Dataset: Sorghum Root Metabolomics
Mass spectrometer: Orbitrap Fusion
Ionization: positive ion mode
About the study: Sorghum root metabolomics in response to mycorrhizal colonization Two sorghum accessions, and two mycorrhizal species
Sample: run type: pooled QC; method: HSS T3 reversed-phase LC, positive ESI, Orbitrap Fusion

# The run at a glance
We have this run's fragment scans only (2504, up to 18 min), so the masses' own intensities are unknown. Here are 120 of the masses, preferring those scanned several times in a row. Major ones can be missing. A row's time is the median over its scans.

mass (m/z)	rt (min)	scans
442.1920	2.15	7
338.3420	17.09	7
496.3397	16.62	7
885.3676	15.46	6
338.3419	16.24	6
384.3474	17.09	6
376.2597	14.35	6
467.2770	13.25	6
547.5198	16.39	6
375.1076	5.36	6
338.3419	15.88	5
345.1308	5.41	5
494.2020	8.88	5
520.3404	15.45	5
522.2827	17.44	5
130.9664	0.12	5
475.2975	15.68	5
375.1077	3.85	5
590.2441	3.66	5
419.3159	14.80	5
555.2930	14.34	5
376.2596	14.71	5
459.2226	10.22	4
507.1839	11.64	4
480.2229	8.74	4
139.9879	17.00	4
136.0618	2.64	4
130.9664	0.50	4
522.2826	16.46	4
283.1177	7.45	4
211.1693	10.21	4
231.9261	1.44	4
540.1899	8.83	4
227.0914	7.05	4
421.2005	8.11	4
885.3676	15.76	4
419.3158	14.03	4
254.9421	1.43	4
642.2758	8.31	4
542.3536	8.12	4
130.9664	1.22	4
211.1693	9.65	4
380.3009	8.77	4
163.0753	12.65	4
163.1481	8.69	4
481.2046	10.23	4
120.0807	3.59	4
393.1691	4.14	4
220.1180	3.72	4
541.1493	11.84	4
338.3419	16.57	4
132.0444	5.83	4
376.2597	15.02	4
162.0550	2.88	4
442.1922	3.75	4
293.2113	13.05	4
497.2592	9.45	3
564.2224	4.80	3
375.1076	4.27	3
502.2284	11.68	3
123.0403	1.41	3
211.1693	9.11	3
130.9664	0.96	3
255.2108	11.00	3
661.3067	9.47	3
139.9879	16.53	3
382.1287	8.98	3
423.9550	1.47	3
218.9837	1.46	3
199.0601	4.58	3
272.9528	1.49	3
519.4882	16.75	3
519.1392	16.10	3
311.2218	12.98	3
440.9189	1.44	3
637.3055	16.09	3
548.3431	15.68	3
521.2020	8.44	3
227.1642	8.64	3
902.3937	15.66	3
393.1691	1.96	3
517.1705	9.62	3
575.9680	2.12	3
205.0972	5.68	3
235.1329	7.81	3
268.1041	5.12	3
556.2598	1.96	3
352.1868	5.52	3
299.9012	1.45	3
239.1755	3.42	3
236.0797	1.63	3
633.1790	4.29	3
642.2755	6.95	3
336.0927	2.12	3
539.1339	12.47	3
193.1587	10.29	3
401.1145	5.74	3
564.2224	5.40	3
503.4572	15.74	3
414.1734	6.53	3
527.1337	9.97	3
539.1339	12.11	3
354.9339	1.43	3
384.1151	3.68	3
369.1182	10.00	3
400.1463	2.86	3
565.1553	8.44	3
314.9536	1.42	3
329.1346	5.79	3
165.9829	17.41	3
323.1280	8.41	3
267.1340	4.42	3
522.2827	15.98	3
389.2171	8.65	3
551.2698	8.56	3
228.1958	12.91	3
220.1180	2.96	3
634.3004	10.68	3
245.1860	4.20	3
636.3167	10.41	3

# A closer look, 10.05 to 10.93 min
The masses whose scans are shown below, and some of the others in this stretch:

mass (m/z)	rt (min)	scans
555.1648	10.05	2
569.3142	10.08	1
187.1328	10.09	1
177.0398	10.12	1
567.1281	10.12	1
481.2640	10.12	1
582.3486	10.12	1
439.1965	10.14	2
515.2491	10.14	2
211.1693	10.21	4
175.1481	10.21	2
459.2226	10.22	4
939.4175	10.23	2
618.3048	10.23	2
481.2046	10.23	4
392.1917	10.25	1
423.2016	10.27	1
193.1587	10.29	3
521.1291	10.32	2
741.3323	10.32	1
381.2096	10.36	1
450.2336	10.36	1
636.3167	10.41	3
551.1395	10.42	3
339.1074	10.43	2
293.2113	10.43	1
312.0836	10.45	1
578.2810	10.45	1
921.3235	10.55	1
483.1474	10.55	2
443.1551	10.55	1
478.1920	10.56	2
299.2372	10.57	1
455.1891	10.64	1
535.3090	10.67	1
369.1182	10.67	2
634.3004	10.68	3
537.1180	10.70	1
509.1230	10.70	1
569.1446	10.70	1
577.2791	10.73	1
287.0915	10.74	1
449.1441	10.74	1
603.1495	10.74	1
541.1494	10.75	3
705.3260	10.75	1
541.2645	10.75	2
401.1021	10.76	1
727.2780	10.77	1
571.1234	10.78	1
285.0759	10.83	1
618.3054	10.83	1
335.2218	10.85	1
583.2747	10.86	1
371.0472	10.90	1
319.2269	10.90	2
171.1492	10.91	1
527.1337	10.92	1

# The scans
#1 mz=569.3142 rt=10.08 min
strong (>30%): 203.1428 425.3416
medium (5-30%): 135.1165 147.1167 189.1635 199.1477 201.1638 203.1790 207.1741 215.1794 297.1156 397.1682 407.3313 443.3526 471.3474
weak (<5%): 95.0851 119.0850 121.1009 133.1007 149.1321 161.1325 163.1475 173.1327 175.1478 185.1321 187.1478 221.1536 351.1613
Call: Likely formula C30H48O8S ([M+H]+, ion C30H49O8S+).

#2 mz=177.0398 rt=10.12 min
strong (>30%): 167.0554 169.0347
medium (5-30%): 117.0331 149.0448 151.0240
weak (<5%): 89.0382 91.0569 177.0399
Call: Reads as siloxane background ion.

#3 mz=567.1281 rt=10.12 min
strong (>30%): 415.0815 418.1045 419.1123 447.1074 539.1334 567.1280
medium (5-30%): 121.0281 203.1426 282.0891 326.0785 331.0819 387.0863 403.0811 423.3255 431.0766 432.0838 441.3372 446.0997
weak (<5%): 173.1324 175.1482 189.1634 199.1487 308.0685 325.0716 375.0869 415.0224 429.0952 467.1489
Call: Likely formula C32H22O10 ([M+H]+, ion C32H23O10+).
Fragment ions: 121.0281 C7H5O2+; 403.0811 C23H15O7+; 418.1045 C24H18O7+•; 419.1123 C24H19O7+; 429.0952 C25H17O7+; 539.1334 C31H23O9+ loss of CO; 567.1280 C32H23O10+ precursor

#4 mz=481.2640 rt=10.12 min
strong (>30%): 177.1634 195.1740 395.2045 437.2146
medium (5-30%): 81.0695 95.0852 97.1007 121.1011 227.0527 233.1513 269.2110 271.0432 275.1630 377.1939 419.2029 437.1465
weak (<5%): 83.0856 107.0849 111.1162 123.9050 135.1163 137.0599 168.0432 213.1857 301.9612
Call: Likely formula C22H40O11 ([M+H]+, ion C22H41O11+). A better scan would help confirm this.
Fragment ions: 81.0695 C6H9+; 95.0852 C7H11+; 97.1007 C7H13+; 107.0849 C8H11+; 111.1162 C8H15+; 121.1011 C9H13+; 135.1163 C10H15+; 137.0599 C8H9O2+; 177.1634 C13H21+; 195.1740 C13H23O+; 269.2110 C16H29O3+; 377.1939 C21H29O6+; 395.2045 C21H31O7+

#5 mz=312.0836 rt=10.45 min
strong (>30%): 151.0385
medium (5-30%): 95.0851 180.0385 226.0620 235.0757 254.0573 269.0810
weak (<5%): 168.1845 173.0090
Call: Low-mass fragments fit 95.0851 C7H11+. Ranked ion formulas (unconfirmed): C15H13F3NO3+, score 0.43.

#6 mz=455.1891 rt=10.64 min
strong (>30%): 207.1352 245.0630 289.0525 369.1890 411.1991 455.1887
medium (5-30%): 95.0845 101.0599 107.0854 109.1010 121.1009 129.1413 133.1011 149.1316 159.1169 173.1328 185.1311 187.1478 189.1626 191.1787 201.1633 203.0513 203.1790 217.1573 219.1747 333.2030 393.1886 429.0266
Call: Likely formula C20H32O10 ([M+Na]+, ion C20H32NaO10+). A better scan would help confirm this.
Fragment ions: 95.0845 C7H11+; 101.0599 C5H9O2+; 107.0854 C8H11+; 109.1010 C8H13+; 121.1009 C9H13+; 133.1011 C10H13+; 149.1316 C11H17+; 159.1169 C12H15+; 173.1328 C13H17+; 185.1311 C14H17+; 187.1478 C14H19+; 189.1626 C14H21+; 191.1787 C14H23+; 201.1633 C15H21+; 203.0513 C6H12NaO6+; 203.1790 C15H23+; 207.1352 C11H20NaO2+; 217.1573 C15H21O+; 245.0630 C8H14NaO7+; 289.0525 C9H14NaO9+; 333.2030 C18H30NaO4+; 369.1890 C19H29O7+ loss of CH3NaO3; 455.1887 C20H32NaO10+ precursor

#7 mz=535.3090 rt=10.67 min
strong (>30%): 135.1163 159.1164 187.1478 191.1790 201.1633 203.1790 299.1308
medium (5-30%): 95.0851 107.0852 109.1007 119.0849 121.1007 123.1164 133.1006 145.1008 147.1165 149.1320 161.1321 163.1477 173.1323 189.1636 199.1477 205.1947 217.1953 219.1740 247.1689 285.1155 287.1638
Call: Ranked ion formulas (unconfirmed): C30H47O6S+, score 0.85. If right, neutral C30H46O6S, [M+H]+. If C30H47O6S+: assigned product ions: 299.1308 C15H23O4S+, 287.1638 C18H23O3+, 285.1155 C14H21O4S+, 247.1689 C16H23O2+, 219.1740 C15H23O+, 217.1953 C16H25+, 205.1947 C15H25+, 203.1790 C15H23+, 201.1633 C15H21+, 199.1477 C15H19+, 191.1790 C14H23+, 189.1636 C14H21+, 187.1478 C14H19+, 173.1323 C13H17+, 163.1477 C12H19+, 161.1321 C12H17+, 159.1164 C12H15+, 149.1320 C11H17+, 147.1165 C11H15+, 145.1008 C11H13+, 135.1163 C10H15+, 133.1006 C10H13+, 123.1164 C9H15+, 121.1007 C9H13+, 119.0849 C9H11+, 109.1007 C8H13+, 107.0852 C8H11+, 95.0851 C7H11+.

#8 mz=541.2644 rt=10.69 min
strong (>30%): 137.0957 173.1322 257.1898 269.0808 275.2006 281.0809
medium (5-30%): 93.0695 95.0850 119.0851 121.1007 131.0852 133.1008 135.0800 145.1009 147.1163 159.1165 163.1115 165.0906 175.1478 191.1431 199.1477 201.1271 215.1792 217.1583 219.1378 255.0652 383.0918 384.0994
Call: Tentative composition C27H41O11+.
Fragment ions: 93.0695 C7H9+; 95.0850 C7H11+; 119.0851 C9H11+; 121.1007 C9H13+; 131.0852 C10H11+; 133.1008 C10H13+; 135.0800 C9H11O+; 137.0957 C9H13O+; 145.1009 C11H13+; 147.1163 C11H15+; 159.1165 C12H15+; 163.1115 C11H15O+; 165.0906 C10H13O2+; 173.1322 C13H17+; 175.1478 C13H19+; 191.1431 C13H19O+; 199.1477 C15H19+; 201.1271 C14H17O+; 215.1792 C16H23+; 217.1583 C15H21O+; 219.1378 C14H19O2+; 255.0652 C15H11O4+; 257.1898 C18H25O+; 269.0808 C16H13O4+; 275.2006 C18H27O2+; 281.0809 C17H13O4+

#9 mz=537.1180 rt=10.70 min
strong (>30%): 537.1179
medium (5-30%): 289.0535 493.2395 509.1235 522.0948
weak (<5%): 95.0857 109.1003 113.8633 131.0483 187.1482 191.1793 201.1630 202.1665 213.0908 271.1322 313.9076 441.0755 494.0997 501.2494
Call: Tentative composition C31H21O9+.

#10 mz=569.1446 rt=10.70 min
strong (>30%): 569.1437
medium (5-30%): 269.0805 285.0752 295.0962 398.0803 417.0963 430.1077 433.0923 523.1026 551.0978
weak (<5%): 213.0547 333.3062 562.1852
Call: Tentative composition C32H25O10+.

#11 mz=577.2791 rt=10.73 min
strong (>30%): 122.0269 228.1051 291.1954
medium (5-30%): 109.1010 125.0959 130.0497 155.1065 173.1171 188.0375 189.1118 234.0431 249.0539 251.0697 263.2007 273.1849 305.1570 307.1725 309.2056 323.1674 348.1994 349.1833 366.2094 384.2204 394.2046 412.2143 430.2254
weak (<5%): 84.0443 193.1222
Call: Low-mass fragments fit 173.1171 C9H17O3+, 155.1065 C9H15O2+, 130.0497 C5H8NO3+, 125.0959 C8H13O+, 109.1010 C8H13+.

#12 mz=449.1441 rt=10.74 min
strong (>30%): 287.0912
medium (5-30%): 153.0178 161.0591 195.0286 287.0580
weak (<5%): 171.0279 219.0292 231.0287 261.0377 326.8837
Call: Likely Isosakuranin, COc1ccc(C2CC(=O)c3c(O)cc(OC4OC(CO)C(O)C(O)C4O)cc3O2)cc1 or a close isomer (C22H24O10, [M+H]+). Likely class: Flavonoids.
Possible structures for C22H24O10 [M+H]+ (probability): Isosakuranin, COc1ccc(C2CC(=O)c3c(O)cc(OC4OC(CO)C(O)C(O)C4O)cc3O2)cc1 10%; other 90%
Fragment ions: 153.0178 C7H5O4+; 161.0591 C10H9O2+; 195.0286 C9H7O5+; 287.0912 C16H15O5+

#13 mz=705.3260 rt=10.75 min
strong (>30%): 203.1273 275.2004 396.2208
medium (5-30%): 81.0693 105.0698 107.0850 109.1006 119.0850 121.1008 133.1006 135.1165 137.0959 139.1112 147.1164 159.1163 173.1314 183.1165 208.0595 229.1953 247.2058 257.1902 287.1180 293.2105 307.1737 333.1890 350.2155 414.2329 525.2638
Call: Low-mass fragments fit 173.1314 C13H17+, 159.1163 C12H15+, 147.1164 C11H15+, 139.1112 C9H15O+, 137.0959 C9H13O+, 135.1165 C10H15+, 133.1006 C10H13+, 121.1008 C9H13+, 119.0850 C9H11+, 109.1006 C8H13+, 107.0850 C8H11+, 105.0698 C8H9+, 81.0693 C6H9+.

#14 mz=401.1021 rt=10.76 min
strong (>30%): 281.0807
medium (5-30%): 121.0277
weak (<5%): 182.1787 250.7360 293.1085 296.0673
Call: Tentative composition C24H17O6+.
Possible structures for C24H16O6 [M+H]+ (probability): (7-acetyl-4-oxo-2-phenylchromen-3-yl) 2-hydroxybenzoate, CC(=O)c1ccc2c(=O)c(OC(=O)c3ccccc3O)c(-c3ccccc3)oc2c1 13%; other 87%
Fragment ions: 121.0277 C7H5O2+; 281.0807 C17H13O4+

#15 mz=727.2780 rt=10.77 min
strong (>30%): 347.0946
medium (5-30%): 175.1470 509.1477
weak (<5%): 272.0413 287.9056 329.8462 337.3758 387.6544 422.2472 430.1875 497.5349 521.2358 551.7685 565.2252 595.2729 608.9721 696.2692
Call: Tentative composition C32H48NaO17+.
Fragment ions: 175.1470 C13H19+; 347.0946 C12H20NaO10+; 509.1477 C20H29O15+

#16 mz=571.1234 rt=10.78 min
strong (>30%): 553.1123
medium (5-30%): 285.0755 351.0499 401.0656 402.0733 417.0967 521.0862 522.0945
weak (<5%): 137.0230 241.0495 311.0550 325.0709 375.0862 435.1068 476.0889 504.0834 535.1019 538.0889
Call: Likely formula C31H22O11 ([M+H]+, ion C31H23O11+).
Fragment ions: 285.0755 C16H13O5+; 417.0967 C24H17O7+; 521.0862 C30H17O9+; 553.1123 C31H21O10+ loss of H2O

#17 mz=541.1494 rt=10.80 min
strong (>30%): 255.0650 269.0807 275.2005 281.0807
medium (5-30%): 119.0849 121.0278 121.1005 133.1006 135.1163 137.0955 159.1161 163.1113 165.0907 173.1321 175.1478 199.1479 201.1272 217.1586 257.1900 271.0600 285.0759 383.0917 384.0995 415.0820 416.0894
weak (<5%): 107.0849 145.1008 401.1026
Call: Tentative composition C31H25O9+.
Fragment ions: 107.0849 C8H11+; 119.0849 C9H11+; 121.0278 C7H5O2+; 121.1005 C9H13+; 133.1006 C10H13+; 137.0955 C9H13O+; 145.1008 C11H13+; 159.1161 C12H15+; 163.1113 C11H15O+; 165.0907 C10H13O2+; 255.0650 C15H11O4+; 269.0807 C16H13O4+; 271.0600 C15H11O5+; 281.0807 C17H13O4+

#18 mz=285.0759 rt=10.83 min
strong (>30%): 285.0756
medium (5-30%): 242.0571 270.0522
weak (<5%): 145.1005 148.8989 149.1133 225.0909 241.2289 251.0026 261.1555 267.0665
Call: Tentatively Acacetin, COc1ccc(-c2cc(=O)c3c(O)cc(O)cc3o2)cc1 or a related isomer (C16H12O5, [M+H]+).
Possible structures for C16H12O5 [M+H]+ (probability): Acacetin, COc1ccc(-c2cc(=O)c3c(O)cc(O)cc3o2)cc1 21%; Genkwanin, COc1cc(O)c2c(=O)cc(-c3ccc(O)cc3)oc2c1 8%; other 71%
Fragment ions: 242.0571 C14H10O4+•; 270.0522 C15H10O5+•; 285.0756 C16H13O5+ precursor

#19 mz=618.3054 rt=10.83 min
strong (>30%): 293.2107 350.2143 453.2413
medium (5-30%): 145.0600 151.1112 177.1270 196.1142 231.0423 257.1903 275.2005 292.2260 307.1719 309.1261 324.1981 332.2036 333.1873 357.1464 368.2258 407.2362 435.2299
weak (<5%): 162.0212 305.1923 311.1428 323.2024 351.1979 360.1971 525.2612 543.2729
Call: Likely formula C28H47N3O10S ([M+H]+, ion C28H48N3O10S+).
Fragment ions: 145.0600 C5H9N2O3+; 151.1112 C10H15O+; 177.1270 C12H17O+; 196.1142 C11H18NS+; 275.2005 C18H27O2+; 292.2260 C18H30NO2+; 293.2107 C18H29O3+; 307.1719 C18H27O2S+; 324.1981 C18H30NO2S+; 332.2036 C20H30NOS+; 333.1873 C20H29O2S+; 350.2143 C20H32NO2S+; 351.1979 C20H31O3S+; 357.1464 C16H25N2O5S+; 368.2258 C16H34NO8+; 435.2299 C23H35N2O4S+; 453.2413 C23H37N2O5S+

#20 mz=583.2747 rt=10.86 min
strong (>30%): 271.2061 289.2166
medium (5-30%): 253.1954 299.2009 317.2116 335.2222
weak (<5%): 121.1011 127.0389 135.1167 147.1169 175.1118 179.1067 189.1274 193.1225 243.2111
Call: Likely formula C29H42O12 ([M+H]+, ion C29H43O12+).

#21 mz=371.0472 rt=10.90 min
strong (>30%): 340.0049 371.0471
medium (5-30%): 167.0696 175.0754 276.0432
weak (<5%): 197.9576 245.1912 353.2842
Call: Mass differences fit CH5N to 340.0049. Low-mass fragments fit 167.0696 C9H11O3+.

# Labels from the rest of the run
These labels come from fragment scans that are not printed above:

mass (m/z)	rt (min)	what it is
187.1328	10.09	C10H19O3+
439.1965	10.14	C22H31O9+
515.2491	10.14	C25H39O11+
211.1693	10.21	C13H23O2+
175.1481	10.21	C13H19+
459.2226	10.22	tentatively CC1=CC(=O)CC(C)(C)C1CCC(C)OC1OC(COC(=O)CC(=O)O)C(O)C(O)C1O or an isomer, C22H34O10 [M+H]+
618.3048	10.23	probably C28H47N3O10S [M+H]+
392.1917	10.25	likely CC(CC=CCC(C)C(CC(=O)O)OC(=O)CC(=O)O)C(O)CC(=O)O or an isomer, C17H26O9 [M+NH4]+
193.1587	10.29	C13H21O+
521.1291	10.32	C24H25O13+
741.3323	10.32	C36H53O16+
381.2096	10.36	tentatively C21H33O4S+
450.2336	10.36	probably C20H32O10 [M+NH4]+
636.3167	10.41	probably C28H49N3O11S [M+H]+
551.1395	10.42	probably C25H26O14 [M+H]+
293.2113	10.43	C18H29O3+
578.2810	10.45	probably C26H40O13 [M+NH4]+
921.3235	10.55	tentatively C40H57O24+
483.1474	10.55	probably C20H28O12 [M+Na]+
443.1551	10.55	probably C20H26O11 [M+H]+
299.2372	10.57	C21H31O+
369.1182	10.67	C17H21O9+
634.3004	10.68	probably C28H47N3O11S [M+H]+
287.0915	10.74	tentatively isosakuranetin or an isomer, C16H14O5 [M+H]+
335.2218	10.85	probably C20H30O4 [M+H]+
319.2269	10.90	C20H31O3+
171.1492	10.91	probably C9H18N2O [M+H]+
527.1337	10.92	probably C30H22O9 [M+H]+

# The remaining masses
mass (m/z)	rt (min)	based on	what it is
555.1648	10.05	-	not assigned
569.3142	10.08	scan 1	probably C30H48O8S [M+H]+
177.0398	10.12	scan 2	probably a siloxane background ion
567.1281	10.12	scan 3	probably C32H22O10 [M+H]+
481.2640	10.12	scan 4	probably C22H40O11 [M+H]+
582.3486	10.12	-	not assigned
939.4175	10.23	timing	probably [2M+Na]+ of the molecule that gives 459.2226 (C22H34O10)
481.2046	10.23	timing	probably [M+Na]+ of the molecule that gives 459.2226 (C22H34O10)
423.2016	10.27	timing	probably [M+H-2H2O]+ of the molecule that gives 459.2226 (C22H34O10)
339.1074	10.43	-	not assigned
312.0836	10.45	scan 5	not assigned
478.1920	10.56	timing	probably [M+NH4]+ of the molecule that gives 483.1474 (C20H28O12)
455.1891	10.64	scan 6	probably C20H32O10 [M+Na]+
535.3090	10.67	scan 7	not assigned
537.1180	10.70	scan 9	tentatively C31H21O9+
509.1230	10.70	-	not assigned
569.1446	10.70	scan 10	tentatively C32H25O10+
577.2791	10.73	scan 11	not assigned
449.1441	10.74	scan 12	likely Isosakuranin or an isomer, C22H24O10 [M+H]+
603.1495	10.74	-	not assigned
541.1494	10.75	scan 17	tentatively C31H25O9+
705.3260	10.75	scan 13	not assigned
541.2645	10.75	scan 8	tentatively C27H41O11+
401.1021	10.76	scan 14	tentatively C24H17O6+
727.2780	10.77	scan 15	tentatively C32H48NaO17+
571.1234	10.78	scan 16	probably C31H22O11 [M+H]+
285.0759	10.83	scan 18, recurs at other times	tentatively Acacetin or an isomer, C16H12O5 [M+H]+ (perhaps background, or a peak's tail)
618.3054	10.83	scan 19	probably C28H47N3O10S [M+H]+
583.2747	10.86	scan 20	probably C29H42O12 [M+H]+
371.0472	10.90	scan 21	not assigned

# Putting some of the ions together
- At 10.22 min, 4 masses probably come from one molecule, tentatively CC1=CC(=O)CC(C)(C)C1CCC(C)OC1OC(COC(=O)CC(=O)O)C(O)C(O)C1O or an isomer (C22H34O10): 459.2226 [M+H]+, 481.2046 [M+Na]+, 423.2016 [M+H-2H2O]+ and 939.4175 [2M+Na]+.
- At 10.55 min, 2 masses probably come from one molecule, C20H28O12: 483.1474 [M+Na]+ and 478.1920 [M+NH4]+.